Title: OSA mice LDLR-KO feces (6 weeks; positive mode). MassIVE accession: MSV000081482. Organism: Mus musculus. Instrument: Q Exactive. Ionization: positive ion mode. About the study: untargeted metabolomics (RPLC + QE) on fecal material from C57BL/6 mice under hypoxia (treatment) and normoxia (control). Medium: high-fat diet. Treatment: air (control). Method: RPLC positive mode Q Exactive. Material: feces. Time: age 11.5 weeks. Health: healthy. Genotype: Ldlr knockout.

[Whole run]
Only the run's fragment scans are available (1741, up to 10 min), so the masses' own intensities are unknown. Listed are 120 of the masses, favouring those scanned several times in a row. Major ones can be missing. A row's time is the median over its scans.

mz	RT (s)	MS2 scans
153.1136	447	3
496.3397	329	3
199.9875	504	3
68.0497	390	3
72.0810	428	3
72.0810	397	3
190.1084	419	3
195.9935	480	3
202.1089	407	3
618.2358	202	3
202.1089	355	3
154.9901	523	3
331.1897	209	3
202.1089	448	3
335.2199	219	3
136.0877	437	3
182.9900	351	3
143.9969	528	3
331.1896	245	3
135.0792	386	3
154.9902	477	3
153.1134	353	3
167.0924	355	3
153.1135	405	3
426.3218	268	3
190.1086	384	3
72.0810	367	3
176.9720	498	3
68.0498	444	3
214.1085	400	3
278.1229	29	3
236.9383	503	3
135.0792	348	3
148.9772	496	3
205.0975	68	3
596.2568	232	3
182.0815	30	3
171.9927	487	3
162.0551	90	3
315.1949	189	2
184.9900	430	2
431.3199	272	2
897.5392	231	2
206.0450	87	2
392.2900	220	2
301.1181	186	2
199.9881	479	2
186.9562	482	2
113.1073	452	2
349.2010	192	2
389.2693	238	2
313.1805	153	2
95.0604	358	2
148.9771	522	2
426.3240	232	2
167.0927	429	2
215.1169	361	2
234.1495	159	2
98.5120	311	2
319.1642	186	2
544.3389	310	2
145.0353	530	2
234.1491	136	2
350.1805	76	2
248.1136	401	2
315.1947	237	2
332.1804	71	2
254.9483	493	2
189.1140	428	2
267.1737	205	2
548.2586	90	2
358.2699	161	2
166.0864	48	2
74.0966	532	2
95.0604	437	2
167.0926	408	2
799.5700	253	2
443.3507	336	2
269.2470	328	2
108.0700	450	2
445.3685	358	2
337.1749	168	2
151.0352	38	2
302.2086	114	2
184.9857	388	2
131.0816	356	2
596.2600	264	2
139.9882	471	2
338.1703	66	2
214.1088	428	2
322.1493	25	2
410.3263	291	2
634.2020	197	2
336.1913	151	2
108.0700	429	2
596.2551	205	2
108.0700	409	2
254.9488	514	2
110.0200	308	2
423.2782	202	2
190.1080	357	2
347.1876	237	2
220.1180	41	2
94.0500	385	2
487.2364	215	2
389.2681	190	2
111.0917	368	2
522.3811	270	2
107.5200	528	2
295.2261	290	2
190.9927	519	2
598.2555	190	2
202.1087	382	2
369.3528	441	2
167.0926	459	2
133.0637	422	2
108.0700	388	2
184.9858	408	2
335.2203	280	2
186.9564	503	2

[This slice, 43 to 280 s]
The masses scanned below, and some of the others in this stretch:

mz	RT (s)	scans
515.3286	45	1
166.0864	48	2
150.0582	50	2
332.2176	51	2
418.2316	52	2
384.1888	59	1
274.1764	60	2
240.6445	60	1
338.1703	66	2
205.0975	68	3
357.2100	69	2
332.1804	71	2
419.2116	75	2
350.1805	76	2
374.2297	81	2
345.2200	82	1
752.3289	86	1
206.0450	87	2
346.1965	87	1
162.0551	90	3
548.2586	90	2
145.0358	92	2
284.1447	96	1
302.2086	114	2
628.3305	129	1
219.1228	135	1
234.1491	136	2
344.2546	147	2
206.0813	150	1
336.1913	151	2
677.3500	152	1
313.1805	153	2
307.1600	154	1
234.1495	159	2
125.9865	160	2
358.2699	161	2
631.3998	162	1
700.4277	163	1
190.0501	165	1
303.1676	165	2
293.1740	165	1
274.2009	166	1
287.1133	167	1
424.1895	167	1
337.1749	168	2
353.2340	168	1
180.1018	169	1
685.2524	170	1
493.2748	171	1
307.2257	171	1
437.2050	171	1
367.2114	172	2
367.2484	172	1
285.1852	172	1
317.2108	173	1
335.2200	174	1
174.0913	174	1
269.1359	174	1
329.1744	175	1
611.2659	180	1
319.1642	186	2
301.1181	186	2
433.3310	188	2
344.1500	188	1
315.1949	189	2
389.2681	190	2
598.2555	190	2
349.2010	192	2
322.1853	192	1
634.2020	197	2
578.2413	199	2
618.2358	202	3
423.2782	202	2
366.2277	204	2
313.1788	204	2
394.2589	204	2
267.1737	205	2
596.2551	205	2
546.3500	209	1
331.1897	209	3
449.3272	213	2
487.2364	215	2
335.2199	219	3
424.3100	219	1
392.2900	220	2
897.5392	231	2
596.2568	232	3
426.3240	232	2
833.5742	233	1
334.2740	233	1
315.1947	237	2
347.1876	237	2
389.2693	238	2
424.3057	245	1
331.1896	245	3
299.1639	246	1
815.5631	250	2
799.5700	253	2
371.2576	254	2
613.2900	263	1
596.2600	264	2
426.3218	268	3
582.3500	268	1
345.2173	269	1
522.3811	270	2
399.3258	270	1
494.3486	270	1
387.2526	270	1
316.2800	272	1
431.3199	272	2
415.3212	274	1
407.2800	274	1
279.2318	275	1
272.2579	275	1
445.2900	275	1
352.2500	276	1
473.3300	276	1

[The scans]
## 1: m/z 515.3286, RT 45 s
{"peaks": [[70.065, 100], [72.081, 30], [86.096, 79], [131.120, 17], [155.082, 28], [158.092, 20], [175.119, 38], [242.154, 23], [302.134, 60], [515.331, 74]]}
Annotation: Tentative composition C22H43N8O6+. Confidence 0.71.
Peak assignments:
- 515.331 C22H43N8O6+ (precursor)
- 302.134 C12H20N3O6+
- 242.154 C16H20NO+
- 175.119 C6H15N4O2+
- 158.092 C6H12N3O2+
- 155.082 C7H11N2O2+
- 86.096 C5H12N+
- 72.081 C4H10N+
- 70.065 C4H8N+

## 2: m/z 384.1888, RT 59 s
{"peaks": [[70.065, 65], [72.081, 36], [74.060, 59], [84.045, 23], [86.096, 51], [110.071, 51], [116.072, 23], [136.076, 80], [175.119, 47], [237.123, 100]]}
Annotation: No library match. No confident formula. By mass alone: 86.096 C5H12N+, 84.045 C4H6NO+, 74.060 C3H8NO+, 72.081 C4H10N+, 70.065 C4H8N+.

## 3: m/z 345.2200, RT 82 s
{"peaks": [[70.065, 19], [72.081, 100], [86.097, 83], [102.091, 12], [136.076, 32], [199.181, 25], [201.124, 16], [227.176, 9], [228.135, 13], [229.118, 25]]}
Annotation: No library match. Candidate ion formulas, none certain: C17H33N2O3S+ 0.22. By mass alone: 86.097 C5H12N+, 72.081 C4H10N+, 70.065 C4H8N+.

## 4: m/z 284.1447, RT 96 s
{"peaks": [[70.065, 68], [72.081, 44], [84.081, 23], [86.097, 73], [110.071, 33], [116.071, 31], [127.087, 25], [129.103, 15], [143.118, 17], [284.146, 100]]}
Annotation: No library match. No confident formula. By mass alone: 116.071 C5H10NO2+, 86.097 C5H12N+, 84.081 C5H10N+, 72.081 C4H10N+, 70.065 C4H8N+.

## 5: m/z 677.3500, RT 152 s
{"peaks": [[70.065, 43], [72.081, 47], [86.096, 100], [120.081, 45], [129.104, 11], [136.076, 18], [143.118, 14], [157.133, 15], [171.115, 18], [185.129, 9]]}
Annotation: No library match. No confident formula. By mass alone: 120.081 C8H10N+, 86.096 C5H12N+, 72.081 C4H10N+, 70.065 C4H8N+.

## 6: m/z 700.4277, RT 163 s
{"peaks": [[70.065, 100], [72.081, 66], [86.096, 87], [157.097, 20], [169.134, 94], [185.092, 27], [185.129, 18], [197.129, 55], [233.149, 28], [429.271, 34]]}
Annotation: Likely formula C32H57N7O10 ([M+H]+, ion C32H58N7O10+). A better scan would help confirm this. Confidence 0.70.
Peak assignments:
- 233.149 C10H21N2O4+
- 197.129 C10H17N2O2+
- 185.129 C9H17N2O2+
- 185.092 C8H13N2O3+
- 169.134 C9H17N2O+
- 157.097 C7H13N2O2+
- 86.096 C5H12N+
- 72.081 C4H10N+
- 70.065 C4H8N+

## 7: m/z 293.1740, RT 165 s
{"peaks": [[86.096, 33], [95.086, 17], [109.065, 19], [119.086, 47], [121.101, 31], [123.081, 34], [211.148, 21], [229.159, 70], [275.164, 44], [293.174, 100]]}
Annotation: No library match. No confident formula. Losses from the precursor: H2O to 275.164, CH2O2 + H2O to 229.159. By mass alone: 121.101 C9H13+, 119.086 C9H11+, 95.086 C7H11+, 86.096 C5H12N+.

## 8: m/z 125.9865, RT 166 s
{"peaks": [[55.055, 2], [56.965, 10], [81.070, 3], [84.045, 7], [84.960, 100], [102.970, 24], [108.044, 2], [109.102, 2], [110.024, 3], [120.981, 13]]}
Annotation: Reads as calcium adduct ion (CaC3H4NO2+). Confidence 0.65.

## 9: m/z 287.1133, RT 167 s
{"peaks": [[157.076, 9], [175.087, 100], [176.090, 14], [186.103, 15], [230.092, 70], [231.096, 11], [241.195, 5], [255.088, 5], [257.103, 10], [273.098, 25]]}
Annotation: Tentative composition C14H15N4O3+. Confidence 0.88.
Peak assignments:
- 273.098 C13H13N4O3+
- 257.103 C13H13N4O2+
- 255.088 C13H11N4O2+
- 230.092 C12H12N3O2+
- 186.103 C11H12N3+
- 175.087 C10H11N2O+
- 157.076 C10H9N2+

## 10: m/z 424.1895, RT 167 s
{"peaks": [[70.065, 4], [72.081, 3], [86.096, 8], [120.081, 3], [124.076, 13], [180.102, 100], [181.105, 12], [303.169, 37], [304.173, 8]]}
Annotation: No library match. Candidate ion formulas, none certain: C20H30N3O5S+ 0.20. By mass alone: 86.096 C5H12N+.

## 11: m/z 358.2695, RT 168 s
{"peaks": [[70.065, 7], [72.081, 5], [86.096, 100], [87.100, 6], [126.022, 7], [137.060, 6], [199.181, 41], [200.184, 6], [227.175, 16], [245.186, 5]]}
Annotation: Likely formula C18H35N3O4 ([M+H]+, ion C18H36N3O4+). Confidence 0.96.
Chance of each structure for C18H35N3O4 [M+H]+:
- Leu-leu-leu, CC(C)CC(N)C(=O)NC(CC(C)C)C(=O)NC(CC(C)C)C(=O)O, p=15%
- Ile-Ile-Ile, CCC(C)C(N)C(=O)NC(C(=O)NC(C(=O)O)C(C)CC)C(C)CC, p=4%
- other, p=81%
Peak assignments:
- 245.186 C12H25N2O3+
- 227.175 C12H23N2O2+
- 199.181 C11H23N2O+
- 137.060 C8H9O2+
- 86.096 C5H12N+
- 72.081 C4H10N+
- 70.065 C4H8N+

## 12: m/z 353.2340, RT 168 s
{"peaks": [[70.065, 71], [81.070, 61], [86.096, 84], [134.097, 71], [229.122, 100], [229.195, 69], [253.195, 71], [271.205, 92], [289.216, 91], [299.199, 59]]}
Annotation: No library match. Candidate ion formulas, none certain: C21H29N4O+ 0.78. If right, neutral C21H28N4O, [M+H]+. If C21H29N4O+: fragments: 271.205 C19H27O+, 253.195 C19H25+, 229.195 C17H25+, 134.097 C9H12N+, 86.096 C5H12N+, 81.070 C6H9+, 70.065 C4H8N+.

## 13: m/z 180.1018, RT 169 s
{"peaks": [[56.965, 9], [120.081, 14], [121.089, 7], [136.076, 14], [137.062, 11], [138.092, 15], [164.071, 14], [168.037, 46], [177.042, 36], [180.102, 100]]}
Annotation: The ion is C10H14NO2+. A better scan would help confirm this.

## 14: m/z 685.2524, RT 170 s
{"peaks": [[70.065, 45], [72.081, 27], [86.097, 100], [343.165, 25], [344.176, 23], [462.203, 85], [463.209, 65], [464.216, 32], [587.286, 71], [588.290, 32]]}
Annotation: Tentative composition C33H41N4O10S+. Confidence 0.69. Class: Tetrapyrroles and derivatives.
Peak assignments:
- 587.286 C33H39N4O6+
- 86.097 C5H12N+
- 72.081 C4H10N+
- 70.065 C4H8N+

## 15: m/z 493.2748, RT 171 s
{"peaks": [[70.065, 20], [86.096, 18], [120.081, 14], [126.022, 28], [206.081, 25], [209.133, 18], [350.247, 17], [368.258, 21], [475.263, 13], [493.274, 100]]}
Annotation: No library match. Candidate ion formulas, none certain: C26H41N2O5S+ 0.18. Losses from the precursor: H2O to 475.263. By mass alone: 120.081 C8H10N+, 86.096 C5H12N+, 70.065 C4H8N+.

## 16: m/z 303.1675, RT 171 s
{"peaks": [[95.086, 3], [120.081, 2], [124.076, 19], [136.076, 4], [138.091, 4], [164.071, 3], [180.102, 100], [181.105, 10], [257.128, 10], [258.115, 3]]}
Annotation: Likely formula C17H22N2O3 ([M+H]+, ion C17H23N2O3+). Confidence 0.72.
Peak assignments:
- 257.128 C15H17N2O2+
- 180.102 C10H14NO2+
- 124.076 C7H10NO+

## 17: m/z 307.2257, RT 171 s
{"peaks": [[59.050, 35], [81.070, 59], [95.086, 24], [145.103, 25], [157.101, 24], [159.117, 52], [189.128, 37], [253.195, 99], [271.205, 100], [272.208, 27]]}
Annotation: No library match. No confident formula. Losses from the precursor: 2 H2O to 271.205, 3 H2O to 253.195. By mass alone: 159.117 C12H15+, 95.086 C7H11+, 81.070 C6H9+, 59.050 C3H7O+.

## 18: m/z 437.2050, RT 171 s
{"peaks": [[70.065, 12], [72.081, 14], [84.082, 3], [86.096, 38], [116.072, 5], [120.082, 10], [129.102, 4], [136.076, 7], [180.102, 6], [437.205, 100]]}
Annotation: Likely formula C23H30N2O5 ([M+Na]+, ion C23H30N2NaO5+). Confidence 0.88. Class: Phenols. This ion alone may not settle the call.
Peak assignments:
- 437.205 C23H30N2NaO5+ (precursor)
- 180.102 C10H14NO2+
- 136.076 C8H10NO+
- 129.102 C6H13N2O+
- 86.096 C5H12N+
- 84.082 C5H10N+
- 72.081 C4H10N+
- 70.065 C4H8N+

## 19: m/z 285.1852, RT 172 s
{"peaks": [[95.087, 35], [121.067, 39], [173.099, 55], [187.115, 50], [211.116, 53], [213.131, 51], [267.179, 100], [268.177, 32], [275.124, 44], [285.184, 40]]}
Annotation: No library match. No confident formula. By mass alone: 95.087 C7H11+.

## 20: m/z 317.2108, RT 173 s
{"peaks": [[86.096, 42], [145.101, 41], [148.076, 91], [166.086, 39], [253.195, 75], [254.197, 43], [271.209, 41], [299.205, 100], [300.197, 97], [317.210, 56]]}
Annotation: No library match. No confident formula. Losses from the precursor: CH2O2 + H2O to 253.195. By mass alone: 145.101 C11H13+, 86.096 C5H12N+.

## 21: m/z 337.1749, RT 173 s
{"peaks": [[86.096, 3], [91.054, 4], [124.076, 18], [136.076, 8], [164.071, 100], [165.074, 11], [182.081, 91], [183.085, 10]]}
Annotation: Tentative composition C17H25N2O5+. This ion alone may not settle the call. Confidence 0.73.
Peak assignments:
- 182.081 C9H12NO3+
- 164.071 C9H10NO2+
- 136.076 C8H10NO+
- 124.076 C7H10NO+

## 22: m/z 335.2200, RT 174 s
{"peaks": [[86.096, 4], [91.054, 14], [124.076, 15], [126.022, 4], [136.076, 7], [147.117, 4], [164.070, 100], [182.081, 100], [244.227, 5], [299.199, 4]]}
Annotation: Tentative composition C20H31O4+. A better scan would help confirm this. Much of the strong signal is not assigned to this ion.

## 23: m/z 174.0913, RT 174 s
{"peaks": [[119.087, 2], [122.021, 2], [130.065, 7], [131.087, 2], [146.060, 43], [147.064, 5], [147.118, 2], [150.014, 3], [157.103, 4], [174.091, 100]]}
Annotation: Likely formula C11H11NO ([M+H]+, ion C11H12NO+). Confidence 0.86.
Peak assignments:
- 174.091 C11H12NO+ (precursor)
- 146.060 C9H8NO+
- 130.065 C9H8N+

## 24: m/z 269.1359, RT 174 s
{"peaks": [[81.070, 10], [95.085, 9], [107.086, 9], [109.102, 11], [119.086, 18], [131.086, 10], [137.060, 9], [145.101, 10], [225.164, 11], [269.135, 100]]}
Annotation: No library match. No confident formula. By mass alone: 145.101 C11H13+, 131.086 C10H11+, 119.086 C9H11+, 109.102 C8H13+, 107.086 C8H11+, 95.085 C7H11+, 81.070 C6H9+.

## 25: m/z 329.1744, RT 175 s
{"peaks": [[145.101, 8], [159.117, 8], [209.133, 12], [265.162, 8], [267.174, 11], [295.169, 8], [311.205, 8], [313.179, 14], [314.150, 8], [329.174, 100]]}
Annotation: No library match. No confident formula. By mass alone: 159.117 C12H15+, 145.101 C11H13+.

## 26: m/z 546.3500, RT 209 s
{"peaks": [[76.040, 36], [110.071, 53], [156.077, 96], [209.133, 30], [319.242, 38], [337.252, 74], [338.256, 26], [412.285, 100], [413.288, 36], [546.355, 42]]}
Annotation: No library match. No confident formula. By mass alone: 76.040 C2H6NO2+.

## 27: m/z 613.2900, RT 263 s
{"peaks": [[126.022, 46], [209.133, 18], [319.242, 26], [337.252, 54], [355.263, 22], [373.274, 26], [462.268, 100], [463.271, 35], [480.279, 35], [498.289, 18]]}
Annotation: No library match. No confident formula.

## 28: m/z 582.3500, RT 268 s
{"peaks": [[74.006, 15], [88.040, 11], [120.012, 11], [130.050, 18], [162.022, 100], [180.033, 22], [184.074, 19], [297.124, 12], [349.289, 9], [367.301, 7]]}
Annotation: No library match. No confident formula. By mass alone: 130.050 C5H8NO3+, 88.040 C3H6NO2+.

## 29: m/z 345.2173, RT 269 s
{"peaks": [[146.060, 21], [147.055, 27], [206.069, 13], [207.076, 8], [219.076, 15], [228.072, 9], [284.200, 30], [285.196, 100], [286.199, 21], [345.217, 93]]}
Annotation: Likely formula C20H28N2O3 ([M+H]+, ion C20H29N2O3+). Confidence 0.85.
Peak assignments:
- 345.217 C20H29N2O3+ (precursor)
- 285.196 C18H25N2O+
- 284.200 C19H26NO+
- 219.076 C11H11N2O3+
- 207.076 C10H11N2O3+
- 206.069 C10H10N2O3+•
- 147.055 C8H7N2O+
- 146.060 C9H8NO+

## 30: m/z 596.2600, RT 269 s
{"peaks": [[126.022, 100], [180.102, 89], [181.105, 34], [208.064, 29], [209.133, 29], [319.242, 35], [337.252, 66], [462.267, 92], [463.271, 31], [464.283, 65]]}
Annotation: Tentatively 3-Sulfocholyltaurine, CC(CCC(=O)NCCS(=O)(=O)O)C1CCC2C3C(O)CC4CC(OS(=O)(=O)O)CCC4(C)C3CC(O)C12C or a related isomer (C26H45NO10S2, [M+H]+). Confidence 0.52. Class: Steroids and steroid derivatives.
Chance of each structure for C26H45NO10S2 [M+H]+:
- 3-Sulfocholyltaurine, CC(CCC(=O)NCCS(=O)(=O)O)C1CCC2C3C(O)CC4CC(OS(=O)(=O)O)CCC4(C)C3CC(O)C12C, p=18%
- CC(CCC(=O)NCCS(=O)(=O)O)C1CCC2C3C(OS(=O)(=O)O)CC4CC(O)CCC4(C)C3CC(O)C12C, p=9%
- CC(CCC(=O)NCCS(=O)(=O)O)C1CCC2C3C(OS(=O)(=O)O)C(O)C4CC(O)CCC4(C)C3CCC12C, p=5%
- other, p=68%
Peak assignments:
- 337.252 C24H33O+
- 319.242 C24H31+
- 209.133 C16H17+
- 208.064 C7H14NO4S+
- 180.102 C10H14NO2+
- 126.022 C2H8NO3S+

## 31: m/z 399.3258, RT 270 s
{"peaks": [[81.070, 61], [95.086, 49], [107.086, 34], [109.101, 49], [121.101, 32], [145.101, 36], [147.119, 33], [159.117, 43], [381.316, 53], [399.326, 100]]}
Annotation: The ion is C27H43O2+. Confidence 1.00. Class: Steroids and steroid derivatives.
Peak assignments:
- 399.326 C27H43O2+ (precursor)
- 381.316 C27H41O+
- 159.117 C12H15+
- 145.101 C11H13+
- 121.101 C9H13+
- 109.101 C8H13+
- 107.086 C8H11+
- 95.086 C7H11+
- 81.070 C6H9+

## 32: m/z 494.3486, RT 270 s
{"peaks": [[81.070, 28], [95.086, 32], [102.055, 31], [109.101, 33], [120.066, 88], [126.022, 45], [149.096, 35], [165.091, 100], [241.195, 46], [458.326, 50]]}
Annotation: [M+H]+ of C28H47NO6; probably Thr-UDCA, CC(O)C(NC(=O)CCC(C)C1CCC2C3C(O)CC4CC(O)CCC4(C)C3CCC12C)C(=O)O or a near isomer. Confidence 0.78. Class: Steroids and steroid derivatives.
Peak assignments:
- 458.326 C28H44NO4+
- 241.195 C18H25+
- 165.091 C10H13O2+
- 149.096 C10H13O+
- 120.066 C4H10NO3+
- 109.101 C8H13+
- 102.055 C4H8NO2+
- 95.086 C7H11+
- 81.070 C6H9+

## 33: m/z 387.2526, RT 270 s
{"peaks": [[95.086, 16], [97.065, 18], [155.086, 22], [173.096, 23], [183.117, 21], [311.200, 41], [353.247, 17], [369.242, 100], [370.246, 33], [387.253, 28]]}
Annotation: The ion is C24H35O4+. Confidence 1.00. Class: Steroids and steroid derivatives.
Chance of each structure:
- 12alpha-hydroxy-3-oxochola-4,6-dien-24-oate, CC(CCC(=O)O)C1CCC2C3C=CC4=CC(=O)CCC4(C)C3CC(O)C12C as [M+H]+, p=30%
- 7alpha,12alpha-dihydroxy-3-oxochol-4-en-24-oate, CC(CCC(=O)O)C1CCC2C3C(O)CC4=CC(=O)CCC4(C)C3CC(O)C12C as [M+H-H2O]+, p=5%
- other, p=65%
Peak assignments:
- 387.253 C24H35O4+ (precursor)
- 369.242 C24H33O3+
- 311.200 C21H27O2+
- 183.117 C14H15+
- 173.096 C12H13O+
- 155.086 C12H11+
- 97.065 C6H9O+
- 95.086 C7H11+

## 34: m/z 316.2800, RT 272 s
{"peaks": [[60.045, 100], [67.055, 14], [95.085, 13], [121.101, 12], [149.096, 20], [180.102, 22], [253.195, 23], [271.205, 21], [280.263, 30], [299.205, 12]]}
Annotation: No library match. No confident formula. By mass alone: 95.085 C7H11+, 67.055 C5H7+, 60.045 C2H6NO+.

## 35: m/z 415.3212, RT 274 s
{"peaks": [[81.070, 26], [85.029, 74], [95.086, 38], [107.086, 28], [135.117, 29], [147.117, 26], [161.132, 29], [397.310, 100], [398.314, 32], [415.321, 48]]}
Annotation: The ion is C27H43O3+. Confidence 1.00. Class: Steroids and steroid derivatives.
Peak assignments:
- 415.321 C27H43O3+ (precursor)
- 397.310 C27H41O2+
- 161.132 C12H17+
- 147.117 C11H15+
- 135.117 C10H15+
- 107.086 C8H11+
- 95.086 C7H11+
- 85.029 C4H5O2+
- 81.070 C6H9+

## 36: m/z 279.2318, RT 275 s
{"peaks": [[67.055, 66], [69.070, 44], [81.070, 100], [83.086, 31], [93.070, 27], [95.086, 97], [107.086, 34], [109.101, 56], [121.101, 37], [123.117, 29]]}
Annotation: The ion is C18H31O2+. Confidence 1.00. Class: Fatty Acyls.
Peak assignments:
- 123.117 C9H15+
- 121.101 C9H13+
- 109.101 C8H13+
- 107.086 C8H11+
- 95.086 C7H11+
- 93.070 C7H9+
- 83.086 C6H11+
- 81.070 C6H9+
- 69.070 C5H9+
- 67.055 C5H7+

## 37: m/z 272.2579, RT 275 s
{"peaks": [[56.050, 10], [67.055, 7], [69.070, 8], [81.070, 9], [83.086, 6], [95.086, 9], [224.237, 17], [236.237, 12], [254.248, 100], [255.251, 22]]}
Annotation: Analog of SPB 17:1;O2; mass difference -14.0157, -CH2. Likely C16H33NO2, observed as [M+H]+. Most simply one CH2 fewer (demethylated form or lower homolog), position undetermined. The formula is firmer than the structure.
Peak assignments:
- 254.248 C16H32NO+
- 236.237 C16H30N+
- 224.237 C15H30N+
- 95.086 C7H11+
- 83.086 C6H11+
- 81.070 C6H9+
- 69.070 C5H9+
- 67.055 C5H7+
- 56.050 C3H6N+

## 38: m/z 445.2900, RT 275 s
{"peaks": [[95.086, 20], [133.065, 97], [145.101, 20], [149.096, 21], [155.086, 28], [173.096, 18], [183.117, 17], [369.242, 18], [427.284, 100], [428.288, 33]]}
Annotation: The ion is C27H41O5+. Confidence 1.00.
Peak assignments:
- 427.284 C27H39O4+
- 369.242 C24H33O3+
- 183.117 C14H15+
- 173.096 C12H13O+
- 155.086 C12H11+
- 149.096 C10H13O+
- 145.101 C11H13+
- 133.065 C9H9O+
- 95.086 C7H11+

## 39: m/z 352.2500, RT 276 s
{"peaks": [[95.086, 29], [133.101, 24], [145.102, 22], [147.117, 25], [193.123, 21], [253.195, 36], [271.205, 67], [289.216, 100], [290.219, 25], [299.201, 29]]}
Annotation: Likely formula C20H30O4 ([M+NH4]+, ion C20H34NO4+). Confidence 0.96.
Peak assignments:
- 299.201 C20H27O2+
- 289.216 C19H29O2+
- 271.205 C19H27O+
- 253.195 C19H25+
- 193.123 C12H17O2+
- 147.117 C11H15+
- 145.102 C11H13+
- 133.101 C10H13+
- 95.086 C7H11+

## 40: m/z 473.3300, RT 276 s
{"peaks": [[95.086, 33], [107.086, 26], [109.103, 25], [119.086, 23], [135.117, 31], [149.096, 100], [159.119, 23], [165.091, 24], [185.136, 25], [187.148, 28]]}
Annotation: Likely formula C29H44O5 ([M+H]+, ion C29H45O5+). Confidence 0.90.
Peak assignments:
- 187.148 C14H19+
- 165.091 C10H13O2+
- 149.096 C10H13O+
- 135.117 C10H15+
- 119.086 C9H11+
- 107.086 C8H11+
- 95.086 C7H11+

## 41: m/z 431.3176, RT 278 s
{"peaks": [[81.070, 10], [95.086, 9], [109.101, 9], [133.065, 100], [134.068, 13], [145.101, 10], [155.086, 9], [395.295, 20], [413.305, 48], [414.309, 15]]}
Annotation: The ion is C27H43O4+. Confidence 0.99.
Peak assignments:
- 413.305 C27H41O3+
- 395.295 C27H39O2+
- 155.086 C12H11+
- 145.101 C11H13+
- 133.065 C9H9O+
- 109.101 C8H13+
- 95.086 C7H11+
- 81.070 C6H9+

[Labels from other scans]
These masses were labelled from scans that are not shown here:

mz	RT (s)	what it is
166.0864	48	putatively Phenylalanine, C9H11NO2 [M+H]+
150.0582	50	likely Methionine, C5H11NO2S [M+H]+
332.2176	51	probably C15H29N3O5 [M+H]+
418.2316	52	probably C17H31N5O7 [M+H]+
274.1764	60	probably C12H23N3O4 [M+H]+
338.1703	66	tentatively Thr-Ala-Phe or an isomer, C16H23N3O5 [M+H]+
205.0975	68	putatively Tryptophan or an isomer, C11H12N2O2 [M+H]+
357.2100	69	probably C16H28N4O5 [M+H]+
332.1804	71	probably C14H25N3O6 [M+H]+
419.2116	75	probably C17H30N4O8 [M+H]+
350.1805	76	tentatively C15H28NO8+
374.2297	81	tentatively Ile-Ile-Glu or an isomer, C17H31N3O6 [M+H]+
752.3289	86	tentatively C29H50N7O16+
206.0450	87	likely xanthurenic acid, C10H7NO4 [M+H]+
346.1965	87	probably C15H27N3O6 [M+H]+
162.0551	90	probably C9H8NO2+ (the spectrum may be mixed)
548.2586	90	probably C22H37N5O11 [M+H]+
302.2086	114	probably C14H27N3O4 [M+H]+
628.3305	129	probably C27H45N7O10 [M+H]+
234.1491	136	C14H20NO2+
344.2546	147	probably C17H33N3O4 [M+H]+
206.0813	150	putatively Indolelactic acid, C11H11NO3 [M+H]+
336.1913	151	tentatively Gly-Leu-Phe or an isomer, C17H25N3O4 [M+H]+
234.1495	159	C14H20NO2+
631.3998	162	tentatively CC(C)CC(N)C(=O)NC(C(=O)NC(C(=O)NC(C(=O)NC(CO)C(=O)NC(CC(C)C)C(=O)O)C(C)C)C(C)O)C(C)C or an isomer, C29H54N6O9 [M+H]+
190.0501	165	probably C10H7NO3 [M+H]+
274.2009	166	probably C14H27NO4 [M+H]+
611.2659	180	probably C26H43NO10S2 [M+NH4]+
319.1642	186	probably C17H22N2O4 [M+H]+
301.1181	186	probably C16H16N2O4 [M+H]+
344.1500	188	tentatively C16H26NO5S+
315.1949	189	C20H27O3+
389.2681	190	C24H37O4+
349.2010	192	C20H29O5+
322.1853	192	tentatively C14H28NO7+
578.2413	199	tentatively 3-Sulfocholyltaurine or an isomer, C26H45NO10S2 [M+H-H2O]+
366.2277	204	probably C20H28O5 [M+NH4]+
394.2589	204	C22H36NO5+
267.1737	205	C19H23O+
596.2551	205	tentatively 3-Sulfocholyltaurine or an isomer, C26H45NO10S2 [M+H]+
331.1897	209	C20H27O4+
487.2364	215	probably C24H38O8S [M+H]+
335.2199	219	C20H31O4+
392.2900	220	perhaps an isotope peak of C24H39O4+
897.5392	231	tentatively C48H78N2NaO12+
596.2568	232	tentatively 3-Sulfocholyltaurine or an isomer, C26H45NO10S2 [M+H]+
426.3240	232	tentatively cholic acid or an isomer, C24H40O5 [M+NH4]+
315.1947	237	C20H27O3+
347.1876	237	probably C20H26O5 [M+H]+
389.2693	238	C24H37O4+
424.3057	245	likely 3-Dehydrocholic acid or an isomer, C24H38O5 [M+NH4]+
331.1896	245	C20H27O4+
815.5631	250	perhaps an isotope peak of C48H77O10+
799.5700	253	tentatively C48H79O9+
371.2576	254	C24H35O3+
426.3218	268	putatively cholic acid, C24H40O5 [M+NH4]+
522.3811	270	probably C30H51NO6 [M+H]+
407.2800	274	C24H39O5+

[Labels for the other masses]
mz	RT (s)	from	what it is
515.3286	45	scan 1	tentatively C22H43N8O6+
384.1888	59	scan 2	no label
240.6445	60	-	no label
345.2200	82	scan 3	no label
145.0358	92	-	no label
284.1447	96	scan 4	no label
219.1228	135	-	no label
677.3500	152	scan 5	no label
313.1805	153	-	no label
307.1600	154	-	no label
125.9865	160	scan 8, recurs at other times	probably a calcium adduct ion (perhaps background, or a peak's tail)
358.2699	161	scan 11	probably C18H35N3O4 [M+H]+
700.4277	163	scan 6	probably C32H57N7O10 [M+H]+
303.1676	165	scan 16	probably C17H22N2O3 [M+H]+
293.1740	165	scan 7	no label
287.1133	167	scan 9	tentatively C14H15N4O3+
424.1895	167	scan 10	no label
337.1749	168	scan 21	tentatively C17H25N2O5+
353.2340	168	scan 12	no label
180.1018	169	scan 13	probably C10H14NO2+
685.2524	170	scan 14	tentatively C33H41N4O10S+
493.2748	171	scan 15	no label
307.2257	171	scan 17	no label
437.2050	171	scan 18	probably C23H30N2O5 [M+Na]+
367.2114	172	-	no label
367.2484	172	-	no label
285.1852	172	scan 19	no label
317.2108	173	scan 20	no label
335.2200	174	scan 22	tentatively C20H31O4+ (the spectrum may be mixed)
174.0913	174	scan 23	probably C11H11NO [M+H]+
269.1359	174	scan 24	no label
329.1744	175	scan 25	no label
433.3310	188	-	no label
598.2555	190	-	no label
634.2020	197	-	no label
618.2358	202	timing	probably [M+Na]+ of the molecule that gives 596.2551 (tentatively 3-Sulfocholyltaurine or an isomer)
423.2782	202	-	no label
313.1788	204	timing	probably [M+H-2H2O]+ of the molecule that gives 366.2277 (C20H28O5)
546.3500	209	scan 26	no label
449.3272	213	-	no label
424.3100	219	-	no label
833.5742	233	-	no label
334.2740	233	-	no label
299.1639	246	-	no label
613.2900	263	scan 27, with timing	probably [M+NH4]+ of the molecule that gives 596.2600 (tentatively 3-Sulfocholyltaurine or an isomer)
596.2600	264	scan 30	tentatively 3-Sulfocholyltaurine or an isomer, C26H45NO10S2 [M+H]+
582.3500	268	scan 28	no label
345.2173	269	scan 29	probably C20H28N2O3 [M+H]+
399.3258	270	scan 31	C27H43O2+
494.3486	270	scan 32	likely Thr-UDCA or an isomer, C28H47NO6 [M+H]+
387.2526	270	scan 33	C24H35O4+
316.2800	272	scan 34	no label
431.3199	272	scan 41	C27H43O4+
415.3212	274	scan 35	C27H43O3+
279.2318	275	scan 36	C18H31O2+
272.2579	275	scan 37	probably C16H33NO2 [M+H]+
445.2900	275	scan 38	C27H41O5+
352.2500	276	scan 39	probably C20H30O4 [M+NH4]+
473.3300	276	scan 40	probably C29H44O5 [M+H]+

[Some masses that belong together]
- At 204 s, 2 masses probably come from one molecule, C20H28O5: 366.2277 [M+NH4]+ and 313.1788 [M+H-2H2O]+.
- At 205 s, 2 masses probably come from one molecule, tentatively 3-Sulfocholyltaurine or an isomer (C26H45NO10S2): 596.2551 [M+H]+ and 618.2358 [M+Na]+.
- At 264 s, 2 masses probably come from one molecule, tentatively 3-Sulfocholyltaurine or an isomer (C26H45NO10S2): 596.2600 [M+H]+ and 613.2900 [M+NH4]+.